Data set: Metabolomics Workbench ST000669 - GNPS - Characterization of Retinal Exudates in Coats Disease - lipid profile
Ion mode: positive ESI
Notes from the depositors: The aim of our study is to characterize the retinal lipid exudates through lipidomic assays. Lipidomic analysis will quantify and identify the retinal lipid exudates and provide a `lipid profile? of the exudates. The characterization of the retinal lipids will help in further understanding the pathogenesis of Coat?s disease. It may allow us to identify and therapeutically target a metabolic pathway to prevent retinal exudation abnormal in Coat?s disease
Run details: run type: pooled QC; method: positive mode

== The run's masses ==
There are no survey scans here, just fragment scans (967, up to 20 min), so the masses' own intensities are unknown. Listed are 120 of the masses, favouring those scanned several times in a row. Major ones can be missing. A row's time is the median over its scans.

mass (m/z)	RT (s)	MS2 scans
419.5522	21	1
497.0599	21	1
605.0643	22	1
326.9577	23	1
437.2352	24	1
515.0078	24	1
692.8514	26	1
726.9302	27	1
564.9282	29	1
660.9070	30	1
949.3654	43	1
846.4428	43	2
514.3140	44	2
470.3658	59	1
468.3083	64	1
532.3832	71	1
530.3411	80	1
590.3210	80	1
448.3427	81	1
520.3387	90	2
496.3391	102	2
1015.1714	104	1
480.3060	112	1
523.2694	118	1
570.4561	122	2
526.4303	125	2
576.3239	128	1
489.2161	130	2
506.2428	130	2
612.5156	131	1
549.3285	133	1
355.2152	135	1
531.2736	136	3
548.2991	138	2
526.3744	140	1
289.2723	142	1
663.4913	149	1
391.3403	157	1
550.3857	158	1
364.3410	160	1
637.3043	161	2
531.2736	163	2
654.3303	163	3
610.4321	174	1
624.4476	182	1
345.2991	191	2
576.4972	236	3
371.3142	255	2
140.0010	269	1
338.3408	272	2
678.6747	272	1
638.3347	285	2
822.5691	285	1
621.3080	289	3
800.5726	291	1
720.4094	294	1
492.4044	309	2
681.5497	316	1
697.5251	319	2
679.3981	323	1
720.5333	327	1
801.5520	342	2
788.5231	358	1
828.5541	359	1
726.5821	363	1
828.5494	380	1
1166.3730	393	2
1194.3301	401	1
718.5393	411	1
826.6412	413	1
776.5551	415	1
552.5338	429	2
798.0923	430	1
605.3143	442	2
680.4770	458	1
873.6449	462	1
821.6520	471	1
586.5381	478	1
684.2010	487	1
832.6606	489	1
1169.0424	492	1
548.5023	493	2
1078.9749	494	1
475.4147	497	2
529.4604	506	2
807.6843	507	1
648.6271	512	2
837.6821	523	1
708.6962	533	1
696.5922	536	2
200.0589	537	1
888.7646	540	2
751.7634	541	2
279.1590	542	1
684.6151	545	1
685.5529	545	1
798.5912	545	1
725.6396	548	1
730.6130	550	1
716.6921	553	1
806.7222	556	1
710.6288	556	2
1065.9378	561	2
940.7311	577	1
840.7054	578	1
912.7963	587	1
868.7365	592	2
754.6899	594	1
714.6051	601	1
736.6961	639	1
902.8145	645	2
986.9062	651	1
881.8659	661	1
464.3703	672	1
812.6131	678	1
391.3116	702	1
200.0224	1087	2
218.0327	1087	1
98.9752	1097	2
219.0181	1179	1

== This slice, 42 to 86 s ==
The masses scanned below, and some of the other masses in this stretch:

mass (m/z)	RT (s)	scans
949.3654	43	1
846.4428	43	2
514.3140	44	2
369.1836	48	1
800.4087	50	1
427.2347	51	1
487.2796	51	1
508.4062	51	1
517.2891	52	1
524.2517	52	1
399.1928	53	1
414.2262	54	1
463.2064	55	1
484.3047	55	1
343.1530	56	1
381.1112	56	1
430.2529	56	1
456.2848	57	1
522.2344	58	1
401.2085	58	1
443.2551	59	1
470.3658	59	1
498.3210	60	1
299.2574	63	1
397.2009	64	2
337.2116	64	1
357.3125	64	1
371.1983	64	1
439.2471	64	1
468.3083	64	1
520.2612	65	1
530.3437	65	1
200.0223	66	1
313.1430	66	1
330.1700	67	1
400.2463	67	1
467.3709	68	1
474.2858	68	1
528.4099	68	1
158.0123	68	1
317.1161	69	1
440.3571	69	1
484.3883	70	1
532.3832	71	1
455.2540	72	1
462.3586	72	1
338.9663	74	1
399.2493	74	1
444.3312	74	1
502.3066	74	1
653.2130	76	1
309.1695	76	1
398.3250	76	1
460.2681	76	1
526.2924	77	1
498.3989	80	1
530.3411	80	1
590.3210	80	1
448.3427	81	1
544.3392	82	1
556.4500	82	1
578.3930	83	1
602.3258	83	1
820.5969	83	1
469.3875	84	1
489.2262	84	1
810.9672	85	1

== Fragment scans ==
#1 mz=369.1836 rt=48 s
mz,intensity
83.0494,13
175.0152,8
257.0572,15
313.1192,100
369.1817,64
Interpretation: Tentative composition C21H25N2O4+.
Peak assignments:
- 369.1817 C21H25N2O4+ precursor
- 313.1192 C17H17N2O4+
- 83.0494 C5H7O+

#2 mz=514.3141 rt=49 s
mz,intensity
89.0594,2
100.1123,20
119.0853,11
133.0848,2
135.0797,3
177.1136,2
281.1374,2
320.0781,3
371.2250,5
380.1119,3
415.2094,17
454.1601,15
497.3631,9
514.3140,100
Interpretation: Small ions: 119.0853 C9H11+, 100.1123 C6H14N+, 89.0594 C4H9O2+. No formula scored well. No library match.

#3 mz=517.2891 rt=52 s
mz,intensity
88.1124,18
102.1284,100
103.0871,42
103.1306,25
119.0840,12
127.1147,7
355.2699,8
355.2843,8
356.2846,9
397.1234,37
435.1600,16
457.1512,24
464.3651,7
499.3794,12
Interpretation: Small ions: 103.0871 C4H11N2O+, 102.1284 C6H16N+, 88.1124 C5H14N+. No formula scored well. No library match.

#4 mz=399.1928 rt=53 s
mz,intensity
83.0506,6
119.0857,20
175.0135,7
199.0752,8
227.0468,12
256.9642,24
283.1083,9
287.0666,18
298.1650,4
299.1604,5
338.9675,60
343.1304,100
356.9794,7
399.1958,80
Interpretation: Neutral losses: C4H8 to 343.1304. Small ions: 119.0857 C9H11+. No formula scored well. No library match.

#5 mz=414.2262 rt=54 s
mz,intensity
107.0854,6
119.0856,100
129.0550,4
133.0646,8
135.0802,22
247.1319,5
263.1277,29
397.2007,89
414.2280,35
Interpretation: Likely formula C24H28O5 ([M+NH4]+, ion C24H32NO5+).
Peak assignments:
- 414.2280 C24H32NO5+ precursor
- 397.2007 C24H29O5+
- 263.1277 C15H19O4+
- 247.1319 C15H19O3+
- 135.0802 C9H11O+
- 133.0646 C9H9O+
- 129.0550 C6H9O3+
- 119.0856 C9H11+
- 107.0854 C8H11+

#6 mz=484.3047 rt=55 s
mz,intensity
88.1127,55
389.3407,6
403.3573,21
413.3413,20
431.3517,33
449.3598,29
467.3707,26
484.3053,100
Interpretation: Tentative composition C22H47NO8P+. The call may need more than this one scan.

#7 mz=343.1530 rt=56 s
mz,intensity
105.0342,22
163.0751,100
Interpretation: [M+H]+ of C20H22O5; best candidate, uncertain: Di(propylene glycol) dibenzoate, CC(COCC(C)OC(=O)c1ccccc1)OC(=O)c1ccccc1.
Peak assignments:
- 163.0751 C10H11O2+
- 105.0342 C7H5O+
Structure candidates for C20H22O5 [M+H]+, most likely first:
- Di(propylene glycol) dibenzoate, CC(COCC(C)OC(=O)c1ccccc1)OC(=O)c1ccccc1 0.68
- 2-(2-benzoyloxypropoxy)propyl benzoate, CC(COC(=O)c1ccccc1)OCC(C)OC(=O)c1ccccc1 0.09
- 3-(3-benzoyloxypropoxy)propyl benzoate, O=C(OCCCOCCCOC(=O)c1ccccc1)c1ccccc1 0.08
- 2-(1-benzoyloxypropan-2-yloxy)propyl benzoate, CC(COC(=O)c1ccccc1)OC(C)COC(=O)c1ccccc1 0.08
- other 0.07

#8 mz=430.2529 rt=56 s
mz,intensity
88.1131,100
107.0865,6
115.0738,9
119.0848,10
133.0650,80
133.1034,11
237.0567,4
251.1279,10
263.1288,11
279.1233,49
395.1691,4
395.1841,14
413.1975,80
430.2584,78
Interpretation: Small ions: 119.0848 C9H11+, 107.0865 C8H11+, 88.1131 C5H14N+. No formula scored well. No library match.

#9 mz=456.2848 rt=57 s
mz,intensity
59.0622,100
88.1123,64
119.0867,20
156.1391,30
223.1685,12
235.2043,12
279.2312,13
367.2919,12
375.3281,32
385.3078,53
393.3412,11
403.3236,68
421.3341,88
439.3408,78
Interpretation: Small ions: 156.1391 C9H18NO+, 88.1123 C5H14N+. No formula scored well. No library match.

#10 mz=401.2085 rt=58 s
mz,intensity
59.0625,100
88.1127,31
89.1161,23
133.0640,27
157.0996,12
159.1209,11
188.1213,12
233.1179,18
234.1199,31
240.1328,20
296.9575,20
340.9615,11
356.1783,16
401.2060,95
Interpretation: Small ions: 88.1127 C5H14N+. No formula scored well. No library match.

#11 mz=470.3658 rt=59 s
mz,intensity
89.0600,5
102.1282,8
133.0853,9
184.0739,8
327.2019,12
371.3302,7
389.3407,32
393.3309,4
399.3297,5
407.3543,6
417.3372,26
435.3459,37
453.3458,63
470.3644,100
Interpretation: Small ions: 102.1282 C6H16N+, 89.0600 C4H9O2+. No formula scored well. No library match.

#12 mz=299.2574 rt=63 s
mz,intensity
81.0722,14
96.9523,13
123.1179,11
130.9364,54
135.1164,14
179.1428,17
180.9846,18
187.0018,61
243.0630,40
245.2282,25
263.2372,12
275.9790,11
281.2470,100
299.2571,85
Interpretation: Ion formula C18H35O3+; adduct and structure open. This scan alone may not settle the call.

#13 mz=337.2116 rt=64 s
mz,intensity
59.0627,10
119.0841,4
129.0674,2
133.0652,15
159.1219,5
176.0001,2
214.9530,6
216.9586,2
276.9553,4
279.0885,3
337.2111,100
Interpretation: Tentative composition C18H29N2O4+.

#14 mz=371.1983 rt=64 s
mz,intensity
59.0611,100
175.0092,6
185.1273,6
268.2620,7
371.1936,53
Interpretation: Tentative composition C21H27N2O4+. This ion alone may not settle the call.
Peak assignments:
- 371.1936 C21H27N2O4+ precursor
- 185.1273 C9H17N2O2+
- 59.0611 C2H7N2+

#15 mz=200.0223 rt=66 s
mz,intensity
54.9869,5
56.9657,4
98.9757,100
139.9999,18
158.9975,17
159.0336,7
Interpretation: Probably not a sample metabolite as such: calcium adduct ion, CaC6H10NO4+.

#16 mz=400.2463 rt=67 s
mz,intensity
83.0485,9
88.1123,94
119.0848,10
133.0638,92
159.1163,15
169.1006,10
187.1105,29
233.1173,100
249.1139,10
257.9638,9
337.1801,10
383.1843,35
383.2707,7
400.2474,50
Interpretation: Tentative formulas, best first: C24H34NO4+ 0.67. If C24H34NO4+: peaks explained: 337.1801 C22H25O3+, 233.1173 C14H17O3+, 187.1105 C13H15O+, 169.1006 C13H13+, 159.1163 C12H15+, 133.0638 C9H9O+, 119.0848 C9H11+, 88.1123 C5H14N+, 83.0485 C5H7O+. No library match.

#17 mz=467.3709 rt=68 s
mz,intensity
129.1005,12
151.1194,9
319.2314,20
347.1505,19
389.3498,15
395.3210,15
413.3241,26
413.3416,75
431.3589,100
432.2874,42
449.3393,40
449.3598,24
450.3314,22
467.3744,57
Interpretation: Neutral losses: H2O to 449.3598, 3 H2O to 413.3416. No formula scored well. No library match.

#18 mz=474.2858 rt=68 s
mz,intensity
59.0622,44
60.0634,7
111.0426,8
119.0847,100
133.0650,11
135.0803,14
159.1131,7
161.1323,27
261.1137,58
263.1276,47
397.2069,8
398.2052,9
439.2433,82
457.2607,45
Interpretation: Tentative composition C27H40NO6+.
Peak assignments:
- 457.2607 C27H37O6+
- 263.1276 C15H19O4+
- 161.1323 C12H17+
- 135.0803 C9H11O+
- 133.0650 C9H9O+
- 119.0847 C9H11+

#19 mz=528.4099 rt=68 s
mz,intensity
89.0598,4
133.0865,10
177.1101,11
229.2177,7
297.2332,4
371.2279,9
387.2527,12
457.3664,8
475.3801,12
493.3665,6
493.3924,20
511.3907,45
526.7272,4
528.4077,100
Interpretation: Tentative composition C26H58NO9+. The call may need more than this one scan.

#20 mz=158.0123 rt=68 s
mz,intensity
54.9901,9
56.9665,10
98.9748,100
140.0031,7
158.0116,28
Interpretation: Likely inorganic or metal-containing ion.

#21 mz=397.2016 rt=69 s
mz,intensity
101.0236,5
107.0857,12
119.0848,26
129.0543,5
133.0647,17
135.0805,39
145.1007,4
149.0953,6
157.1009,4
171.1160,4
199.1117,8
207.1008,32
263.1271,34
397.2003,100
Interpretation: Tentative composition C24H29O5+.
Peak assignments:
- 397.2003 C24H29O5+ precursor
- 263.1271 C15H19O4+
- 207.1008 C12H15O3+
- 199.1117 C14H15O+
- 171.1160 C13H15+
- 157.1009 C12H13+
- 149.0953 C10H13O+
- 145.1007 C11H13+
- 135.0805 C9H11O+
- 133.0647 C9H9O+
- 129.0543 C6H9O3+
- 119.0848 C9H11+
- 107.0857 C8H11+
- 101.0236 C4H5O3+
Structure candidates for C24H30O6 [M+H-H2O]+, most likely first:
- Dimethyldibenzylidene sorbitol, Cc1ccc(C2OC3COC(c4ccc(C)c(C)c4)OC3C(C(O)CO)O2)cc1C 0.10
- Cc1cc(C)cc(C2OC3COC(c4cc(C)cc(C)c4)OC3C(C(O)CO)O2)c1 0.03
- other 0.87

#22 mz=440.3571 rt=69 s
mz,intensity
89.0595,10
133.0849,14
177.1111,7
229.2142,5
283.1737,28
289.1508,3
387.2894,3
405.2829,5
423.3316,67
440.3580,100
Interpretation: Tentatively CCCCCCCCCCOCCOCCOCCOCCOCCOCCO or a related isomer (C22H46O7, [M+NH4]+). Likely class: Organooxygen compounds.
Peak assignments:
- 440.3580 C22H50NO7+ precursor
- 423.3316 C22H47O7+
- 283.1737 C12H27O7+
- 177.1111 C8H17O4+
- 133.0849 C6H13O3+
- 89.0595 C4H9O2+

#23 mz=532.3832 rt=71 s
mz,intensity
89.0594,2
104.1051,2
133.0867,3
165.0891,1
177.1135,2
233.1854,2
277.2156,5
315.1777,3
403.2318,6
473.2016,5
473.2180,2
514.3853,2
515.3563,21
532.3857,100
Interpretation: [M+NH4]+ of C28H50O8, probably CC(C)(C)CC(C)(C)c1ccc(OCCOCCOCCOCCOCCOCCOCCO)cc1.
Peak assignments:
- 532.3857 C28H54NO8+ precursor
- 515.3563 C28H51O8+
- 403.2318 C20H35O8+ (*c1ccc(OCCOCCOCCOCCOCCOCCOCCO)cc1)
- 315.1777 C16H27O6+
- 277.2156 C18H29O2+ (*CCOCCOc1ccc(C(C)(C)CC(C)(C)C)cc1)
Structure candidates for C28H50O8 [M+NH4]+, most likely first:
- CC(C)(C)CC(C)(C)c1ccc(OCCOCCOCCOCCOCCOCCOCCO)cc1 0.70
- CCCCCC(C)(C)c1ccc(OCCOCCOCCOCCOCCOCCOCCO)cc1 0.03
- other 0.27

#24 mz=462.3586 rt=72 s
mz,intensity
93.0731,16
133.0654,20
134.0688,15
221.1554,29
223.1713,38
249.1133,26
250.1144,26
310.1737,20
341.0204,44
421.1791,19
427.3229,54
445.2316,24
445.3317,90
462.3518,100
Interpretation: Neutral losses: NH3 to 445.3317, H2O + NH3 to 427.3229. No formula scored well. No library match.

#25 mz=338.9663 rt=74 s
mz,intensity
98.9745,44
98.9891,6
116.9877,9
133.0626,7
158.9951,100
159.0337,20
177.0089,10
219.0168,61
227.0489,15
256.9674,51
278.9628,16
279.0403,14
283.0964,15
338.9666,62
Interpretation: Likely inorganic or metal-containing ion. This scan alone may not settle the call.

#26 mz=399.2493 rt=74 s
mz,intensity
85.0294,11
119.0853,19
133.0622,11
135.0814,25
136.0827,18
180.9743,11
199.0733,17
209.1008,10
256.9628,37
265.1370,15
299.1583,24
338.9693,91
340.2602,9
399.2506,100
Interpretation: Tentative composition C23H36NaO4+.

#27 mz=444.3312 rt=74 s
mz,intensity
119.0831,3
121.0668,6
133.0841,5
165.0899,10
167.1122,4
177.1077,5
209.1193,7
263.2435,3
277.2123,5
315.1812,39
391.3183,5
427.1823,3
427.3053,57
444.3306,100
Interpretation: [M+NH4]+ of C24H42O6, probably CC(C)(C)CC(C)(C)c1ccc(OCCOCCOCCOCCOCCO)cc1. This scan alone may not settle the call.
Peak assignments:
- 444.3306 C24H46NO6+ precursor
- 427.3053 C24H43O6+
- 315.1812 C16H27O6+ (*c1ccc(OCCOCCOCCOCCOCCO)cc1)
- 209.1193 C15H15N+•
- 165.0899 C10H13O2+
Structure candidates for C24H42O6 [M+NH4]+, most likely first:
- CC(C)(C)CC(C)(C)c1ccc(OCCOCCOCCOCCOCCO)cc1 0.71
- other 0.29

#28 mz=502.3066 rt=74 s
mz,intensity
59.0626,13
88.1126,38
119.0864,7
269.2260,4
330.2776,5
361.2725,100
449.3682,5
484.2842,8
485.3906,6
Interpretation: Small ions: 119.0864 C9H11+, 88.1126 C5H14N+. Tentative formulas, best first: C29H45NO4P+ 0.10. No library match.

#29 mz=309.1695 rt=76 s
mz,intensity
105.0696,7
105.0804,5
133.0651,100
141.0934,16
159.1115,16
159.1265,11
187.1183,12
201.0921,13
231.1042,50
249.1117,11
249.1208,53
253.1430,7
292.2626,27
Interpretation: Tentative composition C17H25O5+. This scan alone may not settle the call.

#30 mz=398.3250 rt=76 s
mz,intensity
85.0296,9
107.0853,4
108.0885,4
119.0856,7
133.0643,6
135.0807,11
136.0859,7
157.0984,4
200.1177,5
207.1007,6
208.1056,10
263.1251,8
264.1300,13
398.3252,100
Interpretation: Tentative composition C23H44NO4+.

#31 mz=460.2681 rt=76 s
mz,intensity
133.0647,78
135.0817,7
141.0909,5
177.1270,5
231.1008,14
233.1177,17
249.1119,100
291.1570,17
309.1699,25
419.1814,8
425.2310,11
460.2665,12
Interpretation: Likely formula C26H34O6 ([M+NH4]+, ion C26H38NO6+).
Peak assignments:
- 460.2665 C26H38NO6+ precursor
- 425.2310 C26H33O5+
- 309.1699 C17H25O5+
- 291.1570 C17H23O4+
- 249.1119 C14H17O4+
- 233.1177 C14H17O3+
- 231.1008 C14H15O3+
- 177.1270 C12H17O+
- 141.0909 C8H13O2+
- 133.0647 C9H9O+

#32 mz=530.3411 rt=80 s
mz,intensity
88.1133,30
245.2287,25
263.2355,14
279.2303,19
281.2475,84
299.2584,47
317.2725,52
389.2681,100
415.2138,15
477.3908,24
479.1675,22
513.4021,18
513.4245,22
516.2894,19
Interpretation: No formula scored well. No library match.

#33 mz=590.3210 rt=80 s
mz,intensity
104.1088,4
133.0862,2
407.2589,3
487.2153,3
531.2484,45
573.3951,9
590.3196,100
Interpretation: Likely the lipid LPC 22:6 (C30H50NO7P, [M+Na]+).
Peak assignments:
- 590.3196 C30H50NNaO7P+ precursor
- 531.2484 C27H41NaO7P+
- 407.2589 C27H35O3+

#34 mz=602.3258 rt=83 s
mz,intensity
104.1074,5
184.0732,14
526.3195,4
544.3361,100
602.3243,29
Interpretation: Tentative formulas, best first: C40H44NO4+ 0.13. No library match.

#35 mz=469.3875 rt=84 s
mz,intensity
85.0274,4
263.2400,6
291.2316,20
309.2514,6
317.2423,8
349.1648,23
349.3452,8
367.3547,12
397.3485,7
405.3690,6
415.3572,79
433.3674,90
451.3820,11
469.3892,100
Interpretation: Neutral losses: 2 H2O to 433.3674, 3 H2O to 415.3572. Tentative formulas, best first: C28H53O5+ 0.55. If right, neutral C28H52O5, [M+H]+. If C28H53O5+: fragment formulas: 433.3674 C28H49O3+, 415.3572 C28H47O2+, 397.3485 C28H45O+, 367.3547 C24H47O2+, 349.3452 C24H45O+, 85.0274 C4H5O2+. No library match.

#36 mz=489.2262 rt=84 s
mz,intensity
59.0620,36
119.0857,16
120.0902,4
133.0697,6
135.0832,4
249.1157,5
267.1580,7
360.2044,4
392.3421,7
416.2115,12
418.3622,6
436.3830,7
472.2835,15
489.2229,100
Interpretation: Small ions: 119.0857 C9H11+. No formula scored well. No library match.

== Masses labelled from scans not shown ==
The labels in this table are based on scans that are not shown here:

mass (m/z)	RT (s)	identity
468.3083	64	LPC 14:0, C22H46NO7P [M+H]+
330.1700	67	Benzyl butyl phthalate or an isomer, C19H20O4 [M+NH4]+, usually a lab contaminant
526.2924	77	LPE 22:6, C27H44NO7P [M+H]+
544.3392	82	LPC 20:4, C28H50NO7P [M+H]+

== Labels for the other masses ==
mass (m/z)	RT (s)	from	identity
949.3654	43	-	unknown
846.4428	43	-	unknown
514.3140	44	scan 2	unknown
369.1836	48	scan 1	tentatively C21H25N2O4+
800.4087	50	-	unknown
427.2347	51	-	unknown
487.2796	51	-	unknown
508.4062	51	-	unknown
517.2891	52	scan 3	unknown
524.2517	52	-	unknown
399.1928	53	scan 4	unknown
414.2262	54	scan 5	probably C24H28O5 [M+NH4]+
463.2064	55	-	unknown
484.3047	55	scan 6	tentatively C22H47NO8P+
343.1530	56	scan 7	tentatively Di(propylene glycol) dibenzoate, C20H22O5 [M+H]+, usually a lab contaminant
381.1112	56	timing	probably [M+K]+ of the molecule that gives 343.1530 (tentatively Di(propylene glycol) dibenzoate), usually a lab contaminant
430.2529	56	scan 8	unknown
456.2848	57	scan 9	unknown
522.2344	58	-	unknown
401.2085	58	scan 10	unknown
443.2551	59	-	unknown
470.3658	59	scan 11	unknown
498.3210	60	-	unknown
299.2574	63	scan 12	probably C18H35O3+
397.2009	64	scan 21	tentatively C24H29O5+
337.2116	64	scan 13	tentatively C18H29N2O4+
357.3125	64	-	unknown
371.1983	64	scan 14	tentatively C21H27N2O4+
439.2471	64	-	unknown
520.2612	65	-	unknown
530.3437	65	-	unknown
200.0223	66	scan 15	probably a calcium adduct ion
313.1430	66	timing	probably [M+H]+ of the molecule that gives 330.1700 (Benzyl butyl phthalate or an isomer), usually a lab contaminant
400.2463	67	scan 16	unknown
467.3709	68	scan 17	unknown
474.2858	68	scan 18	tentatively C27H40NO6+
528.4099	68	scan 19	tentatively C26H58NO9+
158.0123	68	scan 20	probably an inorganic or metal-containing ion
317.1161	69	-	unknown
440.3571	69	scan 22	tentatively CCCCCCCCCCOCCOCCOCCOCCOCCOCCO or an isomer, C22H46O7 [M+NH4]+, usually a lab contaminant
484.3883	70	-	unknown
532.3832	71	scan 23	likely CC(C)(C)CC(C)(C)c1ccc(OCCOCCOCCOCCOCCOCCOCCO)cc1, C28H50O8 [M+NH4]+, usually a lab contaminant
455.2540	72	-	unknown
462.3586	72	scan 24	unknown
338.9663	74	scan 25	probably an inorganic or metal-containing ion
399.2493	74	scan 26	tentatively C23H36NaO4+
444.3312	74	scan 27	likely CC(C)(C)CC(C)(C)c1ccc(OCCOCCOCCOCCOCCO)cc1, C24H42O6 [M+NH4]+, usually a lab contaminant
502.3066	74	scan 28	unknown
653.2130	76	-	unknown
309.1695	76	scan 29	tentatively C17H25O5+
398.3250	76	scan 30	tentatively C23H44NO4+
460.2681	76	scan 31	probably C26H34O6 [M+NH4]+
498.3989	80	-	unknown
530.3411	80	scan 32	unknown
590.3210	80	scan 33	likely LPC 22:6, C30H50NO7P [M+Na]+
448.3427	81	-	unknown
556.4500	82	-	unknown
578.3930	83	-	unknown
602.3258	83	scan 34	unknown
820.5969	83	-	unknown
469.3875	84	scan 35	unknown
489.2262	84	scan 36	unknown
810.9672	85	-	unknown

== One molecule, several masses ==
- At 56 s, 2 masses probably come from one molecule, tentatively Di(propylene glycol) dibenzoate (C20H22O5), usually a lab contaminant: 343.1530 [M+H]+ and 381.1112 [M+K]+.
- At 67 s, 2 masses probably come from one molecule, Benzyl butyl phthalate or an isomer (C19H20O4), usually a lab contaminant: 330.1700 [M+NH4]+ and 313.1430 [M+H]+.